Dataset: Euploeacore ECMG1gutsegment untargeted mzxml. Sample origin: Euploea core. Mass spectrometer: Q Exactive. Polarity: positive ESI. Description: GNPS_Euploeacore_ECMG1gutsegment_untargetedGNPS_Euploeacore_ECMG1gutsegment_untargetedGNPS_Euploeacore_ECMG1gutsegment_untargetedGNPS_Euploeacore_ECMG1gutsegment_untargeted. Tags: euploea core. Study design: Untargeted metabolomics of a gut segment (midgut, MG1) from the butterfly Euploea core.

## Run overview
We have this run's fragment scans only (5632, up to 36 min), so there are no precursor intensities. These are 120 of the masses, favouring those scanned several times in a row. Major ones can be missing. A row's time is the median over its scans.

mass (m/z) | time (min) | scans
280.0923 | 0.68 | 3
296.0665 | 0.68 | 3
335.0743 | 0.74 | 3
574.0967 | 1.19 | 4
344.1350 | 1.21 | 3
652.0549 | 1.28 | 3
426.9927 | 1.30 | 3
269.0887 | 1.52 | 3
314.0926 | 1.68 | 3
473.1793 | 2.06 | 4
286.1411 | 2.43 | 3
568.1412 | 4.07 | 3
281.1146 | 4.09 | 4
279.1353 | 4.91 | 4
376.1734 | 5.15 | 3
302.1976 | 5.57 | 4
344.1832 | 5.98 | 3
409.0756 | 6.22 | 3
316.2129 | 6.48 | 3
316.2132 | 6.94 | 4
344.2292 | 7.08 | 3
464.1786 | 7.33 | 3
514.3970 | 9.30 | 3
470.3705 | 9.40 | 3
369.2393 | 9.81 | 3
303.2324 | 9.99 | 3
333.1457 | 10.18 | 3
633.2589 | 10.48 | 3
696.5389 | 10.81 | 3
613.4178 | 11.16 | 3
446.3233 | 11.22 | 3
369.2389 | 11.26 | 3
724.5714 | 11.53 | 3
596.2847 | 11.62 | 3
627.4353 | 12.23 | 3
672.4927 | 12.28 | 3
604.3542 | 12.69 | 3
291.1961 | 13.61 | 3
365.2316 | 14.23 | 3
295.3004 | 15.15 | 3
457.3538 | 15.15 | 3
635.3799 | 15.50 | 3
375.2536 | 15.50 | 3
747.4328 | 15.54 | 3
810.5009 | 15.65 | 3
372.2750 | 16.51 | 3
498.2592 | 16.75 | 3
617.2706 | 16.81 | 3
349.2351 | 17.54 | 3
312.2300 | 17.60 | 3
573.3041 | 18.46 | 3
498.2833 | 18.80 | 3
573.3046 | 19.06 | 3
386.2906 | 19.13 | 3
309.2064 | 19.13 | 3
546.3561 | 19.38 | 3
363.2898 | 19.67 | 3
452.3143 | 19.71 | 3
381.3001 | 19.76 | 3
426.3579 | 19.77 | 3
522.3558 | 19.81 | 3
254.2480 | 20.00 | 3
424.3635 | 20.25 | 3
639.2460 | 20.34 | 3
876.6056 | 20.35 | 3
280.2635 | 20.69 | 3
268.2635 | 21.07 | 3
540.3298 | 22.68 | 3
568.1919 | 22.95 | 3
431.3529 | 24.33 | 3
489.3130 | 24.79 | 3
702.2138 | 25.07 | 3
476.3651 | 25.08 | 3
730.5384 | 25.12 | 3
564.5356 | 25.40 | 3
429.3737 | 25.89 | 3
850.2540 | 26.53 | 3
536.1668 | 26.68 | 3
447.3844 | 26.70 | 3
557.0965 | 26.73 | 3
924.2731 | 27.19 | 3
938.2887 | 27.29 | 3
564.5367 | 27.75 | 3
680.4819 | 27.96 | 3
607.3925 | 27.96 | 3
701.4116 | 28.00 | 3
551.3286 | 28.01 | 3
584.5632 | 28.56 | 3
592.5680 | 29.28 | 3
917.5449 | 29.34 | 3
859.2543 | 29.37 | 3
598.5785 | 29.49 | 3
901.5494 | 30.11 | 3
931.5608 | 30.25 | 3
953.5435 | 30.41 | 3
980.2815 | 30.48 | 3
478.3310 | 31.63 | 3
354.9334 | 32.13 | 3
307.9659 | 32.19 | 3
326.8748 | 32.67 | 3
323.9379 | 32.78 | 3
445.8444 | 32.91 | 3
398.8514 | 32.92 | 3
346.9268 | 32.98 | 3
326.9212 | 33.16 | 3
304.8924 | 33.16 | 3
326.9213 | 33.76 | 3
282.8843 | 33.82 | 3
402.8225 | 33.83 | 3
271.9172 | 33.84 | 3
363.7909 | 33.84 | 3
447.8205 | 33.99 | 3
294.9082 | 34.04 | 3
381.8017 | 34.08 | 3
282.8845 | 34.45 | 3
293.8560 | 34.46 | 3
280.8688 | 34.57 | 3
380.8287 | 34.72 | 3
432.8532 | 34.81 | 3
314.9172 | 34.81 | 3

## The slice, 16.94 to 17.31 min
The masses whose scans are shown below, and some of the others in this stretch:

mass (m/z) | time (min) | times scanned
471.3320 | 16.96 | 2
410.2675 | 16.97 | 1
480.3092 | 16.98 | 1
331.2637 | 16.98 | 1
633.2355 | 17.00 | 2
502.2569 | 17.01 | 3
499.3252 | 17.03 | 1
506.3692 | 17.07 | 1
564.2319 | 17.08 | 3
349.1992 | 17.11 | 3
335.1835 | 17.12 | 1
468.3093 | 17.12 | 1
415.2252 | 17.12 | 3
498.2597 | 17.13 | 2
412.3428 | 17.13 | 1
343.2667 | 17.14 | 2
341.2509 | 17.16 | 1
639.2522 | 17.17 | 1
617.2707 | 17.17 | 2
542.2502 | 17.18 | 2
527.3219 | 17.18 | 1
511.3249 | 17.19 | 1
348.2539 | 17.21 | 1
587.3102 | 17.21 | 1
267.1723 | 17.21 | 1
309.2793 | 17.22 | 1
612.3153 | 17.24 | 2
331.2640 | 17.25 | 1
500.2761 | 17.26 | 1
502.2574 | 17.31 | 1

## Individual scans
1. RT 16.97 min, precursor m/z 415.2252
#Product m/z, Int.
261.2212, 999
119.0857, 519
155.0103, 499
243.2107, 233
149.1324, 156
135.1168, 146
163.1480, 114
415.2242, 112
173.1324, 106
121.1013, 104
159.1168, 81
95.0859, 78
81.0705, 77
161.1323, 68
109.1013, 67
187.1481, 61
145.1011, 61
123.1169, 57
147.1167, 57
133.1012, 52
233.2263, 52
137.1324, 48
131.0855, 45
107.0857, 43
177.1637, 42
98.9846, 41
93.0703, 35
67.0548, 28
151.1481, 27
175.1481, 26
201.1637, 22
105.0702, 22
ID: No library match. Formula candidates: C21H36O6P+ 0.66; C26H32NaO3+ 0.09. The first would be C21H35O6P as [M+H]+. Assuming C21H36O6P+: fragment formulas: 261.2212 C18H29O+, 243.2107 C18H27+, 233.2263 C17H29+, 187.1481 C14H19+, 177.1637 C13H21+, 173.1324 C13H17+, 163.1480 C12H19+, 161.1323 C12H17+, 159.1168 C12H15+, 155.0103 C3H8O5P+, 149.1324 C11H17+, 147.1167 C11H15+, 145.1011 C11H13+, 137.1324 C10H17+, 135.1168 C10H15+, 133.1012 C10H13+, 131.0855 C10H11+, 123.1169 C9H15+, 121.1013 C9H13+, 119.0857 C9H11+, 109.1013 C8H13+, 107.0857 C8H11+, 98.9846 H4O4P+, 95.0859 C7H11+, 81.0705 C6H9+.

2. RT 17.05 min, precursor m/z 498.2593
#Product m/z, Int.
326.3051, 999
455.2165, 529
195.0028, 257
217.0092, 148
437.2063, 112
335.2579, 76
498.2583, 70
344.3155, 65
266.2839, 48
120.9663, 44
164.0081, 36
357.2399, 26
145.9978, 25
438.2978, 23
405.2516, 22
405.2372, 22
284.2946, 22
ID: Probably LPE 18:3, C23H42NO7P, as [M+Na]+.
Annotated peaks: 498.2583 = C23H42NNaO7P+ (precursor); 455.2165 = C21H37NaO7P+ (loss of C2H5N); 437.2063 = C21H35NaO6P+ (loss of C2H7NO); 344.3155 = C20H42NO3+ (loss of C3NaO4P); 335.2579 = C21H35O3+ (loss of C2H7NNaO4P); 326.3051 = C20H40NO2+ (loss of C3H2NaO5P); 266.2839 = C18H36N+; 195.0028 = C3H9NaO6P+

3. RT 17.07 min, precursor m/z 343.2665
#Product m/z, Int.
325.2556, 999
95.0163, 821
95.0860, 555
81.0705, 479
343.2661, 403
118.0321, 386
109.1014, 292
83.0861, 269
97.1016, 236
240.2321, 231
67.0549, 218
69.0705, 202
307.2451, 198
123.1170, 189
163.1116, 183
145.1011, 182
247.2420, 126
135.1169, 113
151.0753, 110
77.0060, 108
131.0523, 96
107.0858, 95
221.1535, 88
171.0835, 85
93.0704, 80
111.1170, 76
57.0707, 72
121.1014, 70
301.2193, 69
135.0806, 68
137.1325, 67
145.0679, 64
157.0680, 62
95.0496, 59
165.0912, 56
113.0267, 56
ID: Ion C20H39O2S+, likely [M+H]+ of C20H38O2S; structure open.
Chance of each structure for C20H38O2S [M+H]+: CCCCCC=CCC=CCCCCCCCCS(=O)CCO (in silico), p=18%; none of these, p=82%
Annotated peaks: 343.2661 = C20H39O2S+ (precursor); 325.2556 = C20H37OS+ (loss of H2O); 307.2451 = C20H35S+ (loss of 2 H2O); 301.2193 = C17H33O2S+ (loss of C3H6); 247.2420 = C18H31+; 171.0835 = C9H15OS+ (loss of C11H24O); 163.1116 = C11H15O+; 157.0680 = C8H13OS+ (loss of C12H26O); 145.1011 = C11H13+; 145.0679 = C7H13OS+ (loss of C13H26O); 137.1325 = C10H17+; 135.1169 = C10H15+; 135.0806 = C9H11O+; 131.0523 = C6H11OS+; 123.1170 = C9H15+; 121.1014 = C9H13+; 111.1170 = C8H15+; 109.1014 = C8H13+; 107.0858 = C8H11+; 97.1016 = C7H13+; 95.0860 = C7H11+; 95.0496 = C6H7O+; 95.0163 = C2H7O2S+; 93.0704 = C7H9+; 83.0861 = C6H11+; 81.0705 = C6H9+; 77.0060 = C2H5OS+; 69.0705 = C5H9+; 67.0549 = C5H7+; 57.0707 = C4H9+

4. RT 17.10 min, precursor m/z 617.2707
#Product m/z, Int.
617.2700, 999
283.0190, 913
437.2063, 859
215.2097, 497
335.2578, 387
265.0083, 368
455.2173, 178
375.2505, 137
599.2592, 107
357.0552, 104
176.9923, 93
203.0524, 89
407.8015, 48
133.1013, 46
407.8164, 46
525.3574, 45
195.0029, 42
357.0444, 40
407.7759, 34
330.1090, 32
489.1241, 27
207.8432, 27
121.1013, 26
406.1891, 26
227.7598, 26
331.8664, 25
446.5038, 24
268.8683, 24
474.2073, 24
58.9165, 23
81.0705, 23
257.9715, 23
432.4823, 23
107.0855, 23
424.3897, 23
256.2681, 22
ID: Probably LPI 18:3, C27H47O12P, as [M+Na]+.
Annotated peaks: 617.2700 = C27H47NaO12P+ (precursor); 599.2592 = C27H45NaO11P+ (loss of H2O); 455.2173 = C21H37NaO7P+ (loss of C6H10O5); 437.2063 = C21H35NaO6P+ (loss of C6H12O6); 375.2505 = C21H36NaO4+; 357.0552 = C9H19NaO11P+; 283.0190 = C6H13NaO9P+; 265.0083 = C6H11NaO8P+; 203.0524 = C6H12NaO6+; 195.0029 = C3H9NaO6P+; 176.9923 = C3H7NaO5P+; 133.1013 = C10H13+

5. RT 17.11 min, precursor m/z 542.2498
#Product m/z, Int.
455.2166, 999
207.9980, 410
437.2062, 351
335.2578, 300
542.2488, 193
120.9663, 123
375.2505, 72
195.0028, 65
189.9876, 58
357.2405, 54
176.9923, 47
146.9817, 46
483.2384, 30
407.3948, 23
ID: Ion C24H42NNaO9P+, likely [M+Na]+ of C24H42NO9P; structure open.
Annotated peaks: 542.2488 = C24H42NNaO9P+ (precursor); 455.2166 = C21H37NaO7P+ (loss of C3H5NO2); 437.2062 = C21H35NaO6P+ (loss of C3H7NO3); 375.2505 = C21H36NaO4+ (loss of C3H6NO5P); 207.9980 = C3H8NNaO6P+; 195.0028 = C3H9NaO6P+; 189.9876 = C3H6NNaO5P+; 176.9923 = C3H7NaO5P+; 146.9817 = C2H5NaO4P+

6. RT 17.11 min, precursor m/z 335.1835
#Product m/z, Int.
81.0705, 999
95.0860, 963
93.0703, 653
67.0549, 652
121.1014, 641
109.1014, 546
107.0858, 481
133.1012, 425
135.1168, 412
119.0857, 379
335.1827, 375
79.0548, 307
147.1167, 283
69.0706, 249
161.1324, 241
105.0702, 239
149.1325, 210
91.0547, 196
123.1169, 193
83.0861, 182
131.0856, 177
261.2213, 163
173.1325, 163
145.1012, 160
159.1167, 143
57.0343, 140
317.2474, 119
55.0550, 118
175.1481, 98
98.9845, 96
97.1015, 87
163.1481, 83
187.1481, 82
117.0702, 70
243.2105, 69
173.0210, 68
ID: Ion formula probably C17H28NaO5+.
Annotated peaks: 335.1827 = C17H28NaO5+ (precursor); 187.1481 = C14H19+; 175.1481 = C13H19+ (loss of C4H9NaO5); 173.1325 = C13H17+; 163.1481 = C12H19+ (loss of C5H9NaO5); 161.1324 = C12H17+ (loss of C5H11NaO5); 159.1167 = C12H15+; 149.1325 = C11H17+ (loss of C6H11NaO5); 147.1167 = C11H15+ (loss of C6H13NaO5); 145.1012 = C11H13+; 135.1168 = C10H15+; 133.1012 = C10H13+; 131.0856 = C10H11+; 123.1169 = C9H15+; 121.1014 = C9H13+; 119.0857 = C9H11+; 117.0702 = C9H9+; 109.1014 = C8H13+; 107.0858 = C8H11+; 105.0702 = C8H9+; 97.1015 = C7H13+; 95.0860 = C7H11+; 93.0703 = C7H9+; 91.0547 = C7H7+; 83.0861 = C6H11+; 81.0705 = C6H9+; 79.0548 = C6H7+; 69.0706 = C5H9+; 67.0549 = C5H7+; 57.0343 = C3H5O+; 55.0550 = C4H7+

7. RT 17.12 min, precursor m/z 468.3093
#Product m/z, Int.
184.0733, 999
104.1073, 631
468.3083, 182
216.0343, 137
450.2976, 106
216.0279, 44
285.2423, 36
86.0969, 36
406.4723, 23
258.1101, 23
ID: Lipid: LPC 14:0 (C22H46NO7P, [M+H]+). Branching and the place of the chain on the backbone are not determined.
Annotated peaks: 468.3083 = C22H47NO7P+ (precursor); 450.2976 = C22H45NO6P+ (loss of H2O); 216.0279 = C4H11NO7P+; 184.0733 = C5H15NO4P+; 104.1073 = C5H14NO+

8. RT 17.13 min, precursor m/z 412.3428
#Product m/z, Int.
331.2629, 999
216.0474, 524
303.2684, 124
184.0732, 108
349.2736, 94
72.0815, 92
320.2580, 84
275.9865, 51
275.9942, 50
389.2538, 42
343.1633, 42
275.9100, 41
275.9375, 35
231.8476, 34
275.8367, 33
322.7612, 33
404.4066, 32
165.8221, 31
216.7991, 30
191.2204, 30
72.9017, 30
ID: The ion is C24H46NO4+.
Annotated peaks: 349.2736 = C22H37O3+; 331.2629 = C22H35O2+; 303.2684 = C21H35O+

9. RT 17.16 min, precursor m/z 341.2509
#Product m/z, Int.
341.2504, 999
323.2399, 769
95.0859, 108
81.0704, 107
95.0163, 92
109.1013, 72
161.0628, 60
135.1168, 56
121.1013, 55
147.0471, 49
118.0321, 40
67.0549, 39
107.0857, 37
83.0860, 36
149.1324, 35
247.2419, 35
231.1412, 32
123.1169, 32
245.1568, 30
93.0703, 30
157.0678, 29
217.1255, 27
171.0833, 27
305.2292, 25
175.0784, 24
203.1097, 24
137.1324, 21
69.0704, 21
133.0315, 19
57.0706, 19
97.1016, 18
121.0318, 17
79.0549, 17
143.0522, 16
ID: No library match. Formula candidates: C20H37O2S+ 0.67. Assuming C20H37O2S+: fragments: 323.2399 C20H35OS+, 247.2419 C18H31+, 231.1412 C12H23O2S+, 161.0628 C7H13O2S+, 149.1324 C11H17+, 147.0471 C6H11O2S+, 135.1168 C10H15+, 123.1169 C9H15+, 121.1013 C9H13+, 109.1013 C8H13+, 107.0857 C8H11+, 95.0859 C7H11+, 95.0163 C2H7O2S+, 83.0860 C6H11+, 81.0704 C6H9+, 67.0549 C5H7+. Mass differences fit H2O to 323.2399.

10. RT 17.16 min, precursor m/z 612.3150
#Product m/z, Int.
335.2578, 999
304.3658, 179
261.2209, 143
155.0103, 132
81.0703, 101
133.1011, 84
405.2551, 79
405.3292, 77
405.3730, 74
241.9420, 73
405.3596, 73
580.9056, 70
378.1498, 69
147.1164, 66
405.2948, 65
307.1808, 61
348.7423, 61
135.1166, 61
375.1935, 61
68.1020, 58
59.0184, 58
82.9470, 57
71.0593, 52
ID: Comes out with scan 4, and the two masses fit one molecule, C27H47O12P, as [M+Na]+ there and [M+NH4]+ here. Probably LPI 18:3, C27H47O12P, as [M+NH4]+.
Annotated peaks: 405.3596 = C23H49O5+; 405.2551 = C24H38O3P+; 375.1935 = C18H32O6P+; 335.2578 = C21H35O3+; 261.2209 = C18H29O+; 155.0103 = C3H8O5P+; 147.1164 = C11H15+; 135.1166 = C10H15+; 133.1011 = C10H13+; 81.0703 = C6H9+

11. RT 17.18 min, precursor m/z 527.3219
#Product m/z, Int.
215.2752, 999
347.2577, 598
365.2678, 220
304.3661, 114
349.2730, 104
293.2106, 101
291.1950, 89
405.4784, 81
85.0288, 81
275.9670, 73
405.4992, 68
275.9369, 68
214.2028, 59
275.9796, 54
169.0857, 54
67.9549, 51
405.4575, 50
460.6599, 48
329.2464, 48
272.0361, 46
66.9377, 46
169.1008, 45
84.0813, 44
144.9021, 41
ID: Ion formula probably C28H47O9+. Much of the strong signal is not assigned to this ion.

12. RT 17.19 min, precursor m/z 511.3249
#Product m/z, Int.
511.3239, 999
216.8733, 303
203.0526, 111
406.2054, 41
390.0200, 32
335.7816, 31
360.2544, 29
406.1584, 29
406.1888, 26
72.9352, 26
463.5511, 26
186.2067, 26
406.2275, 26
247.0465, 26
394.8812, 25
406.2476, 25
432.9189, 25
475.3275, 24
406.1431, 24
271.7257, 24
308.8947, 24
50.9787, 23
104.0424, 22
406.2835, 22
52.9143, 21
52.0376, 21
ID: Ion formula probably C26H48NaO8+.

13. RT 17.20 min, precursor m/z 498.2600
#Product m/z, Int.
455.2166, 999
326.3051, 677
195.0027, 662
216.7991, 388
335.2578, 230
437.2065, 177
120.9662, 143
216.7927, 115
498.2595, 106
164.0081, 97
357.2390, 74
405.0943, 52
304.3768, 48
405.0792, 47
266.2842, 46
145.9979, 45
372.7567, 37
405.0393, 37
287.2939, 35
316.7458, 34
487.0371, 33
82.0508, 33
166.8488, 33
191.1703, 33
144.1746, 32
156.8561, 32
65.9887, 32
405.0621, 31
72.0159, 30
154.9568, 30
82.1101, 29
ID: Probably LPE 18:3, C23H42NO7P, as [M+Na]+.
Annotated peaks: 498.2595 = C23H42NNaO7P+ (precursor); 455.2166 = C21H37NaO7P+ (loss of C2H5N); 437.2065 = C21H35NaO6P+ (loss of C2H7NO); 357.2390 = C21H34NaO3+ (loss of C2H8NO4P); 326.3051 = C20H40NO2+ (loss of C3H2NaO5P); 266.2842 = C18H36N+; 195.0027 = C3H9NaO6P+; 164.0081 = C2H8NNaO4P+; 145.9979 = C2H6NNaO3P+

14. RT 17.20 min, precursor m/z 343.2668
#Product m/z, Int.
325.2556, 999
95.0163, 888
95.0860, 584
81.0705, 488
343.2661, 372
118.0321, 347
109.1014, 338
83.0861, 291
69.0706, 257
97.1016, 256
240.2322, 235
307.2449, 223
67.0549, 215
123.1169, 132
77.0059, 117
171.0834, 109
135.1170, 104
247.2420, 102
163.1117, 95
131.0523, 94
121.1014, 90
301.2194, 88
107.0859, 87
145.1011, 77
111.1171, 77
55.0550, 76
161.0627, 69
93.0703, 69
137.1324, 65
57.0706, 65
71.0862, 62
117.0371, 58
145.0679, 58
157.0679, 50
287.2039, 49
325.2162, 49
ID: Ion C20H39O2S+, likely [M+H]+ of C20H38O2S; structure open.
Chance of each structure for C20H38O2S [M+H]+: CCCCCC=CCC=CCCCCCCCCS(=O)CCO (in silico), p=18%; none of these, p=82%
Annotated peaks: 343.2661 = C20H39O2S+ (precursor); 325.2556 = C20H37OS+ (loss of H2O); 307.2449 = C20H35S+ (loss of 2 H2O); 301.2194 = C17H33O2S+ (loss of C3H6); 287.2039 = C16H31O2S+ (loss of C4H8); 247.2420 = C18H31+; 171.0834 = C9H15OS+ (loss of C11H24O); 163.1117 = C11H15O+; 161.0627 = C7H13O2S+ (loss of C13H26); 157.0679 = C8H13OS+ (loss of C12H26O); 145.1011 = C11H13+; 145.0679 = C7H13OS+ (loss of C13H26O); 137.1324 = C10H17+; 135.1170 = C10H15+; 131.0523 = C6H11OS+; 123.1169 = C9H15+; 121.1014 = C9H13+; 117.0371 = C5H9OS+; 111.1171 = C8H15+; 109.1014 = C8H13+; 107.0859 = C8H11+; 97.1016 = C7H13+; 95.0860 = C7H11+; 95.0163 = C2H7O2S+; 93.0703 = C7H9+; 83.0861 = C6H11+; 81.0705 = C6H9+; 77.0059 = C2H5OS+; 71.0862 = C5H11+; 69.0706 = C5H9+; 67.0549 = C5H7+; 57.0706 = C4H9+; 55.0550 = C4H7+

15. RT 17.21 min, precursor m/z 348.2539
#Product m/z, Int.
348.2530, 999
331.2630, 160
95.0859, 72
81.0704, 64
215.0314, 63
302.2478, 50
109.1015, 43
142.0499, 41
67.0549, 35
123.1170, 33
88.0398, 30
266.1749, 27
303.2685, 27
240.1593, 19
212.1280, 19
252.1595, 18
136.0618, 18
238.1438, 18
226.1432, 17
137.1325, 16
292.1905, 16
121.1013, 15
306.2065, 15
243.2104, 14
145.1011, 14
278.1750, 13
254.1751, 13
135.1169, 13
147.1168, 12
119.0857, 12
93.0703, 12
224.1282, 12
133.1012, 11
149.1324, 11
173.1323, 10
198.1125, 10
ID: The ion is C21H34NO3+.
Annotated peaks: 348.2530 = C21H34NO3+ (precursor); 306.2065 = C18H28NO3+ (loss of C3H6); 302.2478 = C20H32NO+ (loss of CH2O2); 292.1905 = C17H26NO3+ (loss of C4H8); 278.1750 = C16H24NO3+ (loss of C5H10); 266.1749 = C15H24NO3+ (loss of C6H10); 254.1751 = C14H24NO3+ (loss of C7H10); 252.1595 = C14H22NO3+ (loss of C7H12); 243.2104 = C18H27+ (loss of C3H7NO3); 240.1593 = C13H22NO3+ (loss of C8H12); 238.1438 = C13H20NO3+ (loss of C8H14); 226.1432 = C12H20NO3+ (loss of C9H14); 224.1282 = C12H18NO3+ (loss of C9H16); 212.1280 = C11H18NO3+ (loss of C10H16); 198.1125 = C10H16NO3+ (loss of C11H18); 173.1323 = C13H17+ (loss of C8H17NO3); 149.1324 = C11H17+ (loss of C10H17NO3); 147.1168 = C11H15+; 145.1011 = C11H13+; 142.0499 = C6H8NO3+; 137.1325 = C10H17+; 135.1169 = C10H15+; 133.1012 = C10H13+; 123.1170 = C9H15+; 121.1013 = C9H13+; 119.0857 = C9H11+; 109.1015 = C8H13+; 95.0859 = C7H11+; 93.0703 = C7H9+; 88.0398 = C3H6NO2+; 81.0704 = C6H9+; 67.0549 = C5H7+

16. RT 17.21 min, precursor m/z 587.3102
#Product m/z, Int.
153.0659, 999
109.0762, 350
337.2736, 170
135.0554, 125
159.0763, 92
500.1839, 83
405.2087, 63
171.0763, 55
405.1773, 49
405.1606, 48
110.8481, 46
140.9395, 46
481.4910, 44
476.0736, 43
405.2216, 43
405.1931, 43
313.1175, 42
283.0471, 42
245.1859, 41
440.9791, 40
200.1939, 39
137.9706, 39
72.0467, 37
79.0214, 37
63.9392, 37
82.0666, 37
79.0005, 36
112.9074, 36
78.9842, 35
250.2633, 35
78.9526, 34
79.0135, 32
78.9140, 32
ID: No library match. No formula scored well. Small ions: 171.0763 C7H11N2O3+, 159.0763 C6H11N2O3+, 109.0762 C6H9N2+.

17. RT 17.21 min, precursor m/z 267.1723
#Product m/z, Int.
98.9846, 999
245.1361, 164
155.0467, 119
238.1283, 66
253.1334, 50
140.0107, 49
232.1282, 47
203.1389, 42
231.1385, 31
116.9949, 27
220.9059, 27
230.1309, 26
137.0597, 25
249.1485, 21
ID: [M+H]+ of C12H27O4P; a weak lead is Tributyl phosphate, CCCCOP(=O)(OCCCC)OCCCC or something close to it. Class: Organic phosphoric acids and derivatives.
Chance of each structure for C12H27O4P [M+H]+: Tributyl phosphate, CCCCOP(=O)(OCCCC)OCCCC, p=28%; Triisobutyl phosphate, CC(C)COP(=O)(OCC(C)C)OCC(C)C, p=9%; none of these, p=63%
Annotated peaks: 155.0467 = C4H12O4P+ (loss of C8H16); 98.9846 = H4O4P+ (loss of C12H24)

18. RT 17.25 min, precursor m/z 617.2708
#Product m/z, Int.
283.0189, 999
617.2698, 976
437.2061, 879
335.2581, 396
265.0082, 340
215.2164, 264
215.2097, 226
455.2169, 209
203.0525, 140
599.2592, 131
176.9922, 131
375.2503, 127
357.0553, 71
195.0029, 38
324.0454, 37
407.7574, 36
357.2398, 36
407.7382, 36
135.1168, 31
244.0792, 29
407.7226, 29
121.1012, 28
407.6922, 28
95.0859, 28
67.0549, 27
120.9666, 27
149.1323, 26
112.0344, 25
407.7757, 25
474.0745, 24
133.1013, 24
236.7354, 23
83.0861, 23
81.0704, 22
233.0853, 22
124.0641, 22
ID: Probably LPI 18:3, C27H47O12P, as [M+Na]+.
Annotated peaks: 617.2698 = C27H47NaO12P+ (precursor); 599.2592 = C27H45NaO11P+ (loss of H2O); 455.2169 = C21H37NaO7P+ (loss of C6H10O5); 437.2061 = C21H35NaO6P+ (loss of C6H12O6); 375.2503 = C21H36NaO4+; 357.0553 = C9H19NaO11P+; 335.2581 = C21H35O3+; 283.0189 = C6H13NaO9P+; 265.0082 = C6H11NaO8P+; 203.0525 = C6H12NaO6+; 176.9922 = C3H7NaO5P+

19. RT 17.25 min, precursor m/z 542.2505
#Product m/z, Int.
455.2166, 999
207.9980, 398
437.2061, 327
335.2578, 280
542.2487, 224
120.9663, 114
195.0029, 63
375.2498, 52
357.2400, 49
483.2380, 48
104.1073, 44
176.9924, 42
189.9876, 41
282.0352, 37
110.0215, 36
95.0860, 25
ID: Ion C24H42NNaO9P+, likely [M+Na]+ of C24H42NO9P; structure open. Class: Glycerophospholipids.
Annotated peaks: 542.2487 = C24H42NNaO9P+ (precursor); 455.2166 = C21H37NaO7P+ (loss of C3H5NO2); 437.2061 = C21H35NaO6P+ (loss of C3H7NO3); 375.2498 = C21H36NaO4+ (loss of C3H6NO5P); 207.9980 = C3H8NNaO6P+; 195.0029 = C3H9NaO6P+; 189.9876 = C3H6NNaO5P+; 176.9924 = C3H7NaO5P+; 104.1073 = C5H14NO+

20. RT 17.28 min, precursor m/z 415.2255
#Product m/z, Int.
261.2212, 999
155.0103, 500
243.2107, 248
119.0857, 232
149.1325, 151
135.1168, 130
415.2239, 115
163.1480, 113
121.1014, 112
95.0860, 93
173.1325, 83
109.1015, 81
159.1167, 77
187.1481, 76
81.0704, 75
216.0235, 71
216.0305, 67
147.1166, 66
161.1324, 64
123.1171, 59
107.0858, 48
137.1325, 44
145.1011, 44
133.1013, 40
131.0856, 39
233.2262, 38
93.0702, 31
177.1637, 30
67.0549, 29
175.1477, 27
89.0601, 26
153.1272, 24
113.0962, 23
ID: Ion formula probably C21H36O6P+. May be an in-source fragment.
Annotated peaks: 415.2239 = C21H36O6P+ (precursor); 261.2212 = C18H29O+ (loss of C3H7O5P); 243.2107 = C18H27+ (loss of C3H9O6P); 187.1481 = C14H19+; 173.1325 = C13H17+; 163.1480 = C12H19+; 161.1324 = C12H17+; 159.1167 = C12H15+; 155.0103 = C3H8O5P+; 149.1325 = C11H17+; 147.1166 = C11H15+; 145.1011 = C11H13+; 137.1325 = C10H17+; 135.1168 = C10H15+; 123.1171 = C9H15+; 121.1014 = C9H13+; 119.0857 = C9H11+; 109.1015 = C8H13+; 107.0858 = C8H11+; 95.0860 = C7H11+; 81.0704 = C6H9+

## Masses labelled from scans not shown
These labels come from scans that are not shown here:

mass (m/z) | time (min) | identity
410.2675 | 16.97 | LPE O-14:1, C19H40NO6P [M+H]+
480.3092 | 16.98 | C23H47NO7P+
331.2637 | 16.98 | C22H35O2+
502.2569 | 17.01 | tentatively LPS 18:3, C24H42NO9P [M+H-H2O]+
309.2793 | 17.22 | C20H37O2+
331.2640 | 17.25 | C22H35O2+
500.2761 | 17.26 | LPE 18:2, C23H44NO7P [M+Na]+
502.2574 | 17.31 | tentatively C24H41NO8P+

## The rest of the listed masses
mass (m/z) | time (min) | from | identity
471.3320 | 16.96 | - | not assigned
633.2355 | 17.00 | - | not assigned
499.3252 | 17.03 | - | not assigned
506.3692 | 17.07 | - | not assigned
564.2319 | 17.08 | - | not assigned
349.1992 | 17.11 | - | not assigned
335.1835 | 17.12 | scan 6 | tentatively C17H28NaO5+
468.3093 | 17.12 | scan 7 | LPC 14:0, C22H46NO7P [M+H]+
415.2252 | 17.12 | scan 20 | tentatively C21H36O6P+
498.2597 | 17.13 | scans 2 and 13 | likely LPE 18:3, C23H42NO7P [M+Na]+
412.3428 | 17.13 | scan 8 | C24H46NO4+
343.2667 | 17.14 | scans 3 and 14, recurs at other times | probably C20H38O2S [M+H]+ (perhaps background, or a peak's tail)
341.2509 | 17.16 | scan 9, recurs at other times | not assigned (perhaps background, or a peak's tail)
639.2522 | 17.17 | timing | probably [M+2Na-H]+ of the molecule that gives 612.3153 (likely LPI 18:3)
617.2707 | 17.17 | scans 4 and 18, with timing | probably [M+Na]+ of the molecule that gives 612.3153 (likely LPI 18:3)
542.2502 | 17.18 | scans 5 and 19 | probably C24H42NO9P [M+Na]+
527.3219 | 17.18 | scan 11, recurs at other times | tentatively C28H47O9+ (the spectrum may be mixed) (perhaps background, or a peak's tail)
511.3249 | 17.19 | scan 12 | tentatively C26H48NaO8+
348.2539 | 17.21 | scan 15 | C21H34NO3+
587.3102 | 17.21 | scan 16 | not assigned
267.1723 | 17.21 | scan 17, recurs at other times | tentatively Tributyl phosphate or an isomer, C12H27O4P [M+H]+, usually a lab contaminant (perhaps background, or a peak's tail)
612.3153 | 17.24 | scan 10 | likely LPI 18:3, C27H47O12P [M+NH4]+

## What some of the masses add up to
- At 17.24 min, 3 masses probably come from one molecule, likely LPI 18:3 (C27H47O12P): 612.3153 [M+NH4]+, 617.2707 [M+Na]+ and 639.2522 [M+2Na-H]+.